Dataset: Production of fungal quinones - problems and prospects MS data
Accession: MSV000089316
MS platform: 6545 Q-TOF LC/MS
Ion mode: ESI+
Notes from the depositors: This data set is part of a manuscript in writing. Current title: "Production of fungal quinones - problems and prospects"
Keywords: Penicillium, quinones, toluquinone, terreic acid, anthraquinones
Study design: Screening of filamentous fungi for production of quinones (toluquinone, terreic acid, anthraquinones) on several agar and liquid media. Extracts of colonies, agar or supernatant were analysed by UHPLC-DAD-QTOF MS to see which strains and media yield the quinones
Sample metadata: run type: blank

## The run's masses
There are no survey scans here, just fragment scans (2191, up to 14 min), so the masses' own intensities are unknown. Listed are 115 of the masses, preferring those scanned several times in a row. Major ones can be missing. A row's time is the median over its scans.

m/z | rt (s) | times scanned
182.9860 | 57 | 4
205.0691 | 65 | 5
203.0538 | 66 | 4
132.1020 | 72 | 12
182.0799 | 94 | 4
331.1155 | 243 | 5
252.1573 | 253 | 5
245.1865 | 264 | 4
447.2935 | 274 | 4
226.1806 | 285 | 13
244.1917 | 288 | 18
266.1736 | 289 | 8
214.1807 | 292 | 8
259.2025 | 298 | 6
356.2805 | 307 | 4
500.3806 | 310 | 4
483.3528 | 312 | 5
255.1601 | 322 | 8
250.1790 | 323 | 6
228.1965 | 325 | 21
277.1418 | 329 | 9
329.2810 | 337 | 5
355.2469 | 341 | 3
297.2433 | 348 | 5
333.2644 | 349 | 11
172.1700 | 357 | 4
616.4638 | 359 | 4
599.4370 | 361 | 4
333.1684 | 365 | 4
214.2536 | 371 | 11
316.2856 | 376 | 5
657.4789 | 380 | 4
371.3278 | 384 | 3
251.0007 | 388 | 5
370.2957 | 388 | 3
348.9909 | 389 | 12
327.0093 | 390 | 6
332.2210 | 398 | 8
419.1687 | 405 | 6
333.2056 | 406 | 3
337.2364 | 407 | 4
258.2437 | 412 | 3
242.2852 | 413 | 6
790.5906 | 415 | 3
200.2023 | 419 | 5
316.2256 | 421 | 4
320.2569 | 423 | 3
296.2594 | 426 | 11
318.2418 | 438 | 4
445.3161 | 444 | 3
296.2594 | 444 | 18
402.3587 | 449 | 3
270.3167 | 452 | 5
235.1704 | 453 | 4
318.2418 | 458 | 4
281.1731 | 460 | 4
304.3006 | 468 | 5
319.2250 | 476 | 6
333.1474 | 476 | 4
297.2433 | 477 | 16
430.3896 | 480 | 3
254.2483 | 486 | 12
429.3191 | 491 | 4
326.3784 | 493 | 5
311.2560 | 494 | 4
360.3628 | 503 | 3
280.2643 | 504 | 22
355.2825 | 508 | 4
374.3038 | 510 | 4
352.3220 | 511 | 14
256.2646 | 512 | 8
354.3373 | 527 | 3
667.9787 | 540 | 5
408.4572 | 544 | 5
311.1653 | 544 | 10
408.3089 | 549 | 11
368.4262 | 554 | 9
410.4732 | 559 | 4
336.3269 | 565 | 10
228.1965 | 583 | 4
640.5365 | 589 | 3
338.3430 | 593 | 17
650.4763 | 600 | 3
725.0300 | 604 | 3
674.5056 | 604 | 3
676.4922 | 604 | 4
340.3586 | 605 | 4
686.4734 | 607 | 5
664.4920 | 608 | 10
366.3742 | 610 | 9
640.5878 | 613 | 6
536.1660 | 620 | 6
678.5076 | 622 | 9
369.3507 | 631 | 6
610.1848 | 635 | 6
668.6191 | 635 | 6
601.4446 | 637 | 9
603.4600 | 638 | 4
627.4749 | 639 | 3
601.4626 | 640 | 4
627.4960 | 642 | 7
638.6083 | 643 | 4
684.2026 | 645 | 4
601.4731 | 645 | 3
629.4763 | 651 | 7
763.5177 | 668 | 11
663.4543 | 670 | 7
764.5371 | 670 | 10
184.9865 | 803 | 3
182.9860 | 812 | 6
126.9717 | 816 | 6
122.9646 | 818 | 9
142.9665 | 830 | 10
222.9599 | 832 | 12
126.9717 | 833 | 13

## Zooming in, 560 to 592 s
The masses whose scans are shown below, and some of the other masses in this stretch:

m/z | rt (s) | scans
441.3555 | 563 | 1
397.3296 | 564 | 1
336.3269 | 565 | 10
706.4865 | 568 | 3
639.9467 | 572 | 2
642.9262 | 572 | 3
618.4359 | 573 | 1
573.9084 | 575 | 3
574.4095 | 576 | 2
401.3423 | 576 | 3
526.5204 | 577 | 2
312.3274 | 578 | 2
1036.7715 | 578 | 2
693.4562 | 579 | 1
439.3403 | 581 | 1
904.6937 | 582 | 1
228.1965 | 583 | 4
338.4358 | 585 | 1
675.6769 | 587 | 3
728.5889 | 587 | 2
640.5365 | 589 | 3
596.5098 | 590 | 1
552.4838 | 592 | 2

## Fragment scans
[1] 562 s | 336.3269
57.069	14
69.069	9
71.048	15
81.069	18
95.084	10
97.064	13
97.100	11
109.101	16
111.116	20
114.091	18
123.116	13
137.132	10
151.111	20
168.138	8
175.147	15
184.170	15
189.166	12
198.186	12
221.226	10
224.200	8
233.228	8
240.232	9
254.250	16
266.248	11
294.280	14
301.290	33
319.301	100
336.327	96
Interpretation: Ion formula probably C22H42NO+.
Peaks: m/z 57.069 C4H9+ | m/z 69.069 C5H9+ | m/z 71.048 C4H7O+ | m/z 81.069 C6H9+ | m/z 95.084 C7H11+ | m/z 97.064 C6H9O+ | m/z 97.100 C7H13+ | m/z 109.101 C8H13+ | m/z 111.116 C8H15+ | m/z 114.091 C6H12NO+ | m/z 123.116 C9H15+ | m/z 137.132 C10H17+ | m/z 151.111 C10H15O+ | m/z 168.138 C10H18NO+ | m/z 175.147 C13H19+ | m/z 184.170 C11H22NO+ | m/z 221.226 C16H29+ | m/z 224.200 C14H26NO+ | m/z 240.232 C15H30NO+ (C7H12 lost) | m/z 266.248 C17H32NO+ (C5H10 lost) | m/z 336.327 C22H42NO+ (precursor)

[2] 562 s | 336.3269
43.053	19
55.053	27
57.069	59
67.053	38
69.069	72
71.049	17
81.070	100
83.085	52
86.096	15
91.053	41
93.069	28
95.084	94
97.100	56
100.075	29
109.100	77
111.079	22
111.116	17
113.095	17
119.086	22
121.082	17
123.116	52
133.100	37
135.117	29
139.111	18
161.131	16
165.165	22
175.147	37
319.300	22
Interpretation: Composition C22H42NO+; not identified further.
Peaks: m/z 55.053 C4H7+ | m/z 57.069 C4H9+ | m/z 67.053 C5H7+ | m/z 69.069 C5H9+ | m/z 71.049 C4H7O+ | m/z 81.070 C6H9+ | m/z 83.085 C6H11+ | m/z 86.096 C5H12N+ | m/z 91.053 C7H7+ | m/z 93.069 C7H9+ | m/z 95.084 C7H11+ | m/z 97.100 C7H13+ | m/z 100.075 C5H10NO+ | m/z 111.116 C8H15+ | m/z 113.095 C7H13O+ | m/z 119.086 C9H11+ | m/z 123.116 C9H15+ | m/z 133.100 C10H13+ | m/z 139.111 C9H15O+ | m/z 161.131 C12H17+

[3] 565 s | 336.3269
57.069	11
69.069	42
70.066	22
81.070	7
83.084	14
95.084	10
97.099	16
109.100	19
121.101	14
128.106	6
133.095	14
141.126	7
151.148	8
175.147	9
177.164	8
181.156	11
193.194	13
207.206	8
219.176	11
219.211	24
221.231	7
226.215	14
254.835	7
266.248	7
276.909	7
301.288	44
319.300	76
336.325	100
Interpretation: Tentatively the lipid FA 22:2 amide (C22H41NO, [M+H]+).
Peaks: m/z 57.069 C4H9+ | m/z 70.066 C4H8N+ | m/z 81.070 C6H9+ | m/z 83.084 C6H11+ | m/z 109.100 C8H13+ | m/z 121.101 C9H13+ | m/z 128.106 C7H14NO+ | m/z 141.126 C9H17O+ | m/z 151.148 C11H19+ | m/z 175.147 C13H19+ | m/z 177.164 C13H21+ | m/z 193.194 C14H25+ | m/z 219.211 C16H27+ | m/z 226.215 C14H28NO+ | m/z 266.248 C17H32NO+ (C5H10 lost) | m/z 301.288 C22H37+ (H2O + NH3 lost) | m/z 319.300 C22H39O+ (NH3 lost) | m/z 336.325 C22H42NO+ (precursor)

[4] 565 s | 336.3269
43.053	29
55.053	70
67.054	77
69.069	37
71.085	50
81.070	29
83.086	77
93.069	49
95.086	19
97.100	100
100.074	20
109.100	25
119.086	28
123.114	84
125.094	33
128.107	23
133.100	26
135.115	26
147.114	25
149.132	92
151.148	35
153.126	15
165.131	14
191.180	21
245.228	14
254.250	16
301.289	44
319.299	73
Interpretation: Likely formula C22H41NO ([M+H]+, ion C22H42NO+).
Peaks: m/z 55.053 C4H7+ | m/z 67.054 C5H7+ | m/z 69.069 C5H9+ | m/z 71.085 C5H11+ | m/z 81.070 C6H9+ | m/z 83.086 C6H11+ | m/z 93.069 C7H9+ | m/z 95.086 C7H11+ | m/z 97.100 C7H13+ | m/z 119.086 C9H11+ | m/z 128.107 C7H14NO+ | m/z 133.100 C10H13+ | m/z 135.115 C10H15+ | m/z 149.132 C11H17+ | m/z 151.148 C11H19+ | m/z 153.126 C10H17O+ | m/z 301.289 C22H37+ (H2O + NH3 lost) | m/z 319.299 C22H39O+ (NH3 lost)

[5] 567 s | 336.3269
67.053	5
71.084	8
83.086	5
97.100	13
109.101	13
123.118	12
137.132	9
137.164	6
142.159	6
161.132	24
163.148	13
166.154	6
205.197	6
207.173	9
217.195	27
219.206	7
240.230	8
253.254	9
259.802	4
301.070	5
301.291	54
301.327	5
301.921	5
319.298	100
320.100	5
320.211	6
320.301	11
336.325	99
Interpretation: Ion formula probably C22H42NO+.
Peaks: m/z 67.053 C5H7+ | m/z 71.084 C5H11+ | m/z 83.086 C6H11+ | m/z 109.101 C8H13+ | m/z 137.132 C10H17+ | m/z 142.159 C9H20N+ | m/z 161.132 C12H17+ | m/z 163.148 C12H19+ | m/z 207.173 C14H23O+ | m/z 319.298 C22H39O+ (NH3 lost) | m/z 336.325 C22H42NO+ (precursor)

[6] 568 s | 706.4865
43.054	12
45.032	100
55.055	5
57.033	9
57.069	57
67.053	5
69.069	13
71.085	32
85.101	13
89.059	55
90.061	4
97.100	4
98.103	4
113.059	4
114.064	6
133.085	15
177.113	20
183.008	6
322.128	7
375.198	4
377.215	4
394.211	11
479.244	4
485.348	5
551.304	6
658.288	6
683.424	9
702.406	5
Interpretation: Fragments with one fitting formula: 89.059 C4H9O2+, 85.101 C6H13+, 71.085 C5H11+, 69.069 C5H9+, 57.069 C4H9+, 57.033 C3H5O+, 43.054 C3H7+. Commonly read as 89.059 (polyethylene glycol unit), though other structures fit. No formula scored well. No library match.

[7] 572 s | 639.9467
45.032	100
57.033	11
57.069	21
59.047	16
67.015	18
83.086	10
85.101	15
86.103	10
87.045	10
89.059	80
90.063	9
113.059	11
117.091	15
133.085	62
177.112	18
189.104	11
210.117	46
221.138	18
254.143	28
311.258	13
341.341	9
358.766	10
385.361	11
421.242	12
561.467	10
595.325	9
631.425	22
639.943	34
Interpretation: Fragments with one fitting formula: 133.085 C6H13O3+, 117.091 C6H13O2+, 89.059 C4H9O2+, 85.101 C6H13+, 83.086 C6H11+, 57.069 C4H9+, 57.033 C3H5O+. Commonly read as 133.085 (polyethylene glycol unit), 89.059 (polyethylene glycol unit), though other structures fit. No formula scored well. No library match.

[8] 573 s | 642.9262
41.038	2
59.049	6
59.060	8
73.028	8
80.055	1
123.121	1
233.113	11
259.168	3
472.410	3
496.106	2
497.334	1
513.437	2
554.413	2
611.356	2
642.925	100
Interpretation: Fragments with one fitting formula: 73.028 C3H5O2+, 59.060 C2H7N2+, 59.049 C3H7O+, 41.038 C3H5+. No formula scored well. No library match.

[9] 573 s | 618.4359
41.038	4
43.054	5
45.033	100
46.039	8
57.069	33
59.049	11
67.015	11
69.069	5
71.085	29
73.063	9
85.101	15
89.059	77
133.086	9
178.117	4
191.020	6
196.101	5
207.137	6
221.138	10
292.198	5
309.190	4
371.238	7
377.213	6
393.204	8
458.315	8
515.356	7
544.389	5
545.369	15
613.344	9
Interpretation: Fragments with one fitting formula: 89.059 C4H9O2+, 85.101 C6H13+, 71.085 C5H11+, 59.049 C3H7O+, 57.069 C4H9+, 45.033 C2H5O+. Commonly read as 89.059 (polyethylene glycol unit), though other structures fit. Ranked ion formulas (unconfirmed): C34H61NNaO7+ 0.12. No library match.

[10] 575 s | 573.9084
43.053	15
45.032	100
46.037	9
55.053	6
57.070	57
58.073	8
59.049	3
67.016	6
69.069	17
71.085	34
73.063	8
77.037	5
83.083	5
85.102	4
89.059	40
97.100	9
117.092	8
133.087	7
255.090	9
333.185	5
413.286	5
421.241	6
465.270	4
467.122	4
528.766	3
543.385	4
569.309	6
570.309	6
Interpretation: Fragments with one fitting formula: 89.059 C4H9O2+, 71.085 C5H11+, 69.069 C5H9+, 57.070 C4H9+. Commonly read as 89.059 (polyethylene glycol unit), though other structures fit. No formula scored well. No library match.

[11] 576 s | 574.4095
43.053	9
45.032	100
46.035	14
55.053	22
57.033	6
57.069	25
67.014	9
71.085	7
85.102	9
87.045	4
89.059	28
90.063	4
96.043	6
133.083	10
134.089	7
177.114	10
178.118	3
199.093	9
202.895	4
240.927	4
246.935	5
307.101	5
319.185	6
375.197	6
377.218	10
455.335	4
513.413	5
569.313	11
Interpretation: Fragments with one fitting formula: 89.059 C4H9O2+, 85.102 C6H13+, 71.085 C5H11+, 57.069 C4H9+, 57.033 C3H5O+. Commonly read as 89.059 (polyethylene glycol unit), though other structures fit. No formula scored well. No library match.

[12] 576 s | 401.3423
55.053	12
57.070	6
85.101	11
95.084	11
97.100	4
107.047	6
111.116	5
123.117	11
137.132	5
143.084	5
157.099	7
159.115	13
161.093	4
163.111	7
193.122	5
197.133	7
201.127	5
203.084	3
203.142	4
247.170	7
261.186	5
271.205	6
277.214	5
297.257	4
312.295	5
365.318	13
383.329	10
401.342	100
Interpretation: Composition C27H45O2+; not identified further.
Chance of each structure for C27H44O2 [M+H]+: alfacalcidol, C=C1C(=CC=C2CCCC3(C)C2CCC3C(C)CCCC(C)C)CC(O)CC1O (0.32) | 7-Oxocholesterol, CC(C)CCCC(C)C1CCC2C3C(=O)C=C4CC(O)CCC4(C)C3CCC12C (0.17) | cholesta-5,7-dien-3beta,25-diol, CC(CCCC(C)(C)O)C1CCC2C3=CC=C4CC(O)CCC4(C)C3CCC21C (0.11) | not listed (0.40)
Peaks: m/z 55.053 C4H7+ | m/z 57.070 C4H9+ | m/z 85.101 C6H13+ | m/z 97.100 C7H13+ | m/z 111.116 C8H15+ | m/z 123.117 C9H15+ | m/z 137.132 C10H17+ | m/z 163.111 C11H15O+ | m/z 193.122 C12H17O2+ | m/z 197.133 C15H17+ | m/z 201.127 C14H17O+ | m/z 203.142 C14H19O+ | m/z 271.205 C19H27O+ | m/z 277.214 C18H29O2+ | m/z 297.257 C22H33+ | m/z 365.318 C27H41+ (2 H2O lost) | m/z 383.329 C27H43O+ (H2O lost) | m/z 401.342 C27H45O2+ (precursor)

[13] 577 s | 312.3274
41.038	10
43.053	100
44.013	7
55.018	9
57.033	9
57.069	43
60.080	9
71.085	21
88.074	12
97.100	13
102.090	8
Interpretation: Likely formula C20H41NO ([M+H]+, ion C20H42NO+). Likely class: Fatty Acyls.
Peaks: m/z 41.038 C3H5+ | m/z 43.053 C3H7+ | m/z 44.013 CH2NO+ | m/z 55.018 C3H3O+ | m/z 57.033 C3H5O+ | m/z 57.069 C4H9+ | m/z 60.080 C3H10N+ | m/z 71.085 C5H11+ | m/z 88.074 C4H10NO+ | m/z 97.100 C7H13+

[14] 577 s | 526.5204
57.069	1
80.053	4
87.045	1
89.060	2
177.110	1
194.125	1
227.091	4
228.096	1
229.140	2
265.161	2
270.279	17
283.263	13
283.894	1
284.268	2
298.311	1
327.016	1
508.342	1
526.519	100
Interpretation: Ion formula probably C33H68NO3+.
Peaks: m/z 57.069 C4H9+ | m/z 270.279 C17H36NO+ | m/z 283.263 C18H35O2+ | m/z 298.311 C19H40NO+ | m/z 526.519 C33H68NO3+ (precursor)

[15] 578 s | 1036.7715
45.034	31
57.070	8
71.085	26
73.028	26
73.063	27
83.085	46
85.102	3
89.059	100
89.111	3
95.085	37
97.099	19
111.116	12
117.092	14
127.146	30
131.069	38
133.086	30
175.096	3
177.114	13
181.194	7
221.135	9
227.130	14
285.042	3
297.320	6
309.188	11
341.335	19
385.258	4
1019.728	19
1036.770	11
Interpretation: Fragments with one fitting formula: 133.086 C6H13O3+, 111.116 C8H15+, 95.085 C7H11+, 89.059 C4H9O2+, 83.085 C6H11+, 73.028 C3H5O2+, 71.085 C5H11+, 57.070 C4H9+, 45.034 C2H5O+. Commonly read as 133.086 (polyethylene glycol unit), 89.059 (polyethylene glycol unit), though other structures fit. No formula scored well. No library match.

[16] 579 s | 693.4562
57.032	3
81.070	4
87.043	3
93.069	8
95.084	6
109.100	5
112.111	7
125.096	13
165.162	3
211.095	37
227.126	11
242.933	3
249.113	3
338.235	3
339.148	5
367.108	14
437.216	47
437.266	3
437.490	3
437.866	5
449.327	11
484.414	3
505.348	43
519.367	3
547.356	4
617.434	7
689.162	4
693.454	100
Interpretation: Fragments with one fitting formula: 125.096 C8H13O+, 112.111 C7H14N+, 93.069 C7H9+, 87.043 C4H7O2+, 81.070 C6H9+. No formula scored well. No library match.

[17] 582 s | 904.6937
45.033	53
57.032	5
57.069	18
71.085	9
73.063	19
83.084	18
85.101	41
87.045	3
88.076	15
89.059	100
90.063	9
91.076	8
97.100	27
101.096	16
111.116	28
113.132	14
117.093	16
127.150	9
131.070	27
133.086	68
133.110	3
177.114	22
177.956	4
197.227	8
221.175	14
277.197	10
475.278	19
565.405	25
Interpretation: Fragments with one fitting formula: 131.070 C6H11O3+, 113.132 C8H17+, 111.116 C8H15+, 101.096 C6H13O+, 97.100 C7H13+, 91.076 C4H11O2+, 89.059 C4H9O2+, 88.076 C4H10NO+, 85.101 C6H13+, 71.085 C5H11+, 57.069 C4H9+, 45.033 C2H5O+. Commonly read as 89.059 (polyethylene glycol unit), though other structures fit. No formula scored well. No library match.

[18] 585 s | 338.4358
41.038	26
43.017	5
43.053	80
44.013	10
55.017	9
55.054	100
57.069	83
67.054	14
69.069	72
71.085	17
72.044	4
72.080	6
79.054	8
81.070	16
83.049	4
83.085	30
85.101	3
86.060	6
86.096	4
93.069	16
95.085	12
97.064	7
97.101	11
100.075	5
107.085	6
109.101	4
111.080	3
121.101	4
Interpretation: Fragments with one fitting formula: 107.085 C8H11+, 97.101 C7H13+, 95.085 C7H11+, 93.069 C7H9+, 86.060 C4H8NO+, 83.085 C6H11+, 81.070 C6H9+, 79.054 C6H7+, 72.080 C4H10N+, 71.085 C5H11+, 69.069 C5H9+, 67.054 C5H7+, 57.069 C4H9+, 55.054 C4H7+, 55.017 C3H3O+, 43.053 C3H7+, 41.038 C3H5+. No formula scored well. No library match.

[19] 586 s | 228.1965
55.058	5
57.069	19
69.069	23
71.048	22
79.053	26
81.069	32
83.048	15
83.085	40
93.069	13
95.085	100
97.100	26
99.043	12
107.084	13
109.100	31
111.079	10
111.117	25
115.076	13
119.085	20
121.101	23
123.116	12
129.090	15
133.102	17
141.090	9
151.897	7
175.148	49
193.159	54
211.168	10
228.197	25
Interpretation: Composition C13H26NO2+; not identified further. Likely class: Fatty Acyls.
Peaks: m/z 57.069 C4H9+ | m/z 69.069 C5H9+ | m/z 79.053 C6H7+ | m/z 81.069 C6H9+ | m/z 83.048 C5H7O+ | m/z 83.085 C6H11+ | m/z 93.069 C7H9+ | m/z 95.085 C7H11+ | m/z 97.100 C7H13+ | m/z 99.043 C5H7O2+ | m/z 109.100 C8H13+ | m/z 111.117 C8H15+ | m/z 115.076 C6H11O2+ | m/z 119.085 C9H11+ | m/z 121.101 C9H13+ | m/z 123.116 C9H15+ | m/z 129.090 C7H13O2+ (C6H13N lost) | m/z 133.102 C10H13+ | m/z 141.090 C8H13O2+ (C5H13N lost) | m/z 175.148 C13H19+ (2 H2O + NH3 lost) | m/z 193.159 C13H21O+ (H2O + NH3 lost) | m/z 211.168 C13H23O2+ (NH3 lost) | m/z 228.197 C13H26NO2+ (precursor)

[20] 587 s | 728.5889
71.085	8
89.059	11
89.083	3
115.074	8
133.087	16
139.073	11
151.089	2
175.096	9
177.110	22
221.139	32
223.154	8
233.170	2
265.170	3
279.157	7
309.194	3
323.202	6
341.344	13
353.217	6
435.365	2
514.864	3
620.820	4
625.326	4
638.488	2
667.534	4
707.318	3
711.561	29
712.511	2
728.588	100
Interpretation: Ion formula probably C38H82NO11+.
Peaks: m/z 71.085 C5H11+ | m/z 175.096 C8H15O4+ | m/z 223.154 C10H23O5+ | m/z 279.157 C16H23O4+ | m/z 353.217 C16H33O8+ | m/z 435.365 C24H51O6+ | m/z 667.534 C36H75O10+ (C2H7NO lost) | m/z 711.561 C38H79O11+ (NH3 lost) | m/z 728.588 C38H82NO11+ (precursor)

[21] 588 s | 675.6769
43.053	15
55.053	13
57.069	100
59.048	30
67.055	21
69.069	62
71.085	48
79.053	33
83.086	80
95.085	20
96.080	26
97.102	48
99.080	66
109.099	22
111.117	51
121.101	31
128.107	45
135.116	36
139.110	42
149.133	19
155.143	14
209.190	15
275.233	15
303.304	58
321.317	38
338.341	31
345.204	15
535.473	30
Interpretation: Tentatively the lipid FA 22:1 amide (C22H43NO, [2M+H]+). This ion alone may not settle the call.
Peaks: m/z 55.053 C4H7+ | m/z 57.069 C4H9+ | m/z 59.048 C3H7O+ | m/z 69.069 C5H9+ | m/z 71.085 C5H11+ | m/z 79.053 C6H7+ | m/z 83.086 C6H11+ | m/z 95.085 C7H11+ | m/z 96.080 C6H10N+ | m/z 97.102 C7H13+ | m/z 99.080 C6H11O+ | m/z 111.117 C8H15+ | m/z 121.101 C9H13+ | m/z 128.107 C7H14NO+ | m/z 135.116 C10H15+ | m/z 149.133 C11H17+ | m/z 155.143 C10H19O+ | m/z 209.190 C14H25O+ | m/z 303.304 C22H39+ | m/z 338.341 C22H44NO+

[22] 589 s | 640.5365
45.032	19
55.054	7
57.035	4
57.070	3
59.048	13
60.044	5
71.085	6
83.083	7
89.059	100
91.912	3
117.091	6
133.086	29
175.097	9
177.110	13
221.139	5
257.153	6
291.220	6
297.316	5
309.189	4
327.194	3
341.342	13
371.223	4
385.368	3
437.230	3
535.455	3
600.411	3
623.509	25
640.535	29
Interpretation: Likely formula C34H70O9 ([M+NH4]+, ion C34H74NO9+). Likely class: Organooxygen compounds.
Chance of each structure for C34H70O9 [M+NH4]+: CCCCCCCCCCCCCCCCCCOCCOCCOCCOCCOCCOCCOCCOCCO (0.39) | CCCCCCCCCCOCCOCCOCCOCCOCCOCCOCCOCCOCCCCCCCC (0.10) | CCCCCCCCCCCCOCCOCCOCCOCCOCCOCCOCCOCCOCCCCCC (0.07) | not listed (0.44)
Peaks: m/z 45.032 C2H5O+ | m/z 55.054 C4H7+ | m/z 59.048 C3H7O+ | m/z 71.085 C5H11+ | m/z 117.091 C6H13O2+ | m/z 175.097 C8H15O4+ | m/z 257.153 C17H21O2+ | m/z 341.342 C22H45O2+ | m/z 623.509 C34H71O9+ (NH3 lost) | m/z 640.535 C34H74NO9+ (precursor)

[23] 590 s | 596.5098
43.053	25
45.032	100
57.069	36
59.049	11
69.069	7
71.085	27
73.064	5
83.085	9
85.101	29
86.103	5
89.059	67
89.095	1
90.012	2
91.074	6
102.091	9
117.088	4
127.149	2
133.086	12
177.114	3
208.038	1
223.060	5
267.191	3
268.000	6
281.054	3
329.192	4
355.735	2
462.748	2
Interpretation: Likely formula C32H66O8 ([M+NH4]+, ion C32H70NO8+). Likely class: Organooxygen compounds.
Chance of each structure for C32H66O8 [M+NH4]+: CCCCCCCCCCCCCCCCCCOCCOCCOCCOCCOCCOCCOCCO (0.46) | not listed (0.54)
Peaks: m/z 43.053 C3H7+ | m/z 45.032 C2H5O+ | m/z 57.069 C4H9+ | m/z 59.049 C3H7O+ | m/z 69.069 C5H9+ | m/z 71.085 C5H11+ | m/z 73.064 C4H9O+ | m/z 83.085 C6H11+ | m/z 85.101 C6H13+ | m/z 91.074 C4H11O2+

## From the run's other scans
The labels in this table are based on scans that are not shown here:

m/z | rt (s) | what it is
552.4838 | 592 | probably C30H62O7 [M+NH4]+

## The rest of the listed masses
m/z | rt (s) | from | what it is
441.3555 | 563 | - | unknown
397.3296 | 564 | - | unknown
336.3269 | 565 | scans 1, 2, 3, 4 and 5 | tentatively FA 22:2 amide, C22H41NO [M+H]+, usually a lab contaminant
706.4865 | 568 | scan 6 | unknown
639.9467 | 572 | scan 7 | unknown
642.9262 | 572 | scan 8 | unknown
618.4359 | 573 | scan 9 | unknown
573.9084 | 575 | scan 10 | unknown
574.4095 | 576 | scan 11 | unknown
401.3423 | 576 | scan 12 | C27H45O2+
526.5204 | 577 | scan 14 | tentatively C33H68NO3+
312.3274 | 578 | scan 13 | probably C20H41NO [M+H]+
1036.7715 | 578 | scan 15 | unknown
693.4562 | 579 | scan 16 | unknown
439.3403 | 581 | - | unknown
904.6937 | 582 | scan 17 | unknown
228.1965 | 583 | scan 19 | C13H26NO2+
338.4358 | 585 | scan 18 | unknown
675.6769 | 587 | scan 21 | tentatively FA 22:1 amide, C22H43NO [2M+H]+, usually a lab contaminant
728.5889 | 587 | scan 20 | tentatively C38H82NO11+
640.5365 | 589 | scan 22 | probably C34H70O9 [M+NH4]+
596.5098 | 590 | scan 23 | probably C32H66O8 [M+NH4]+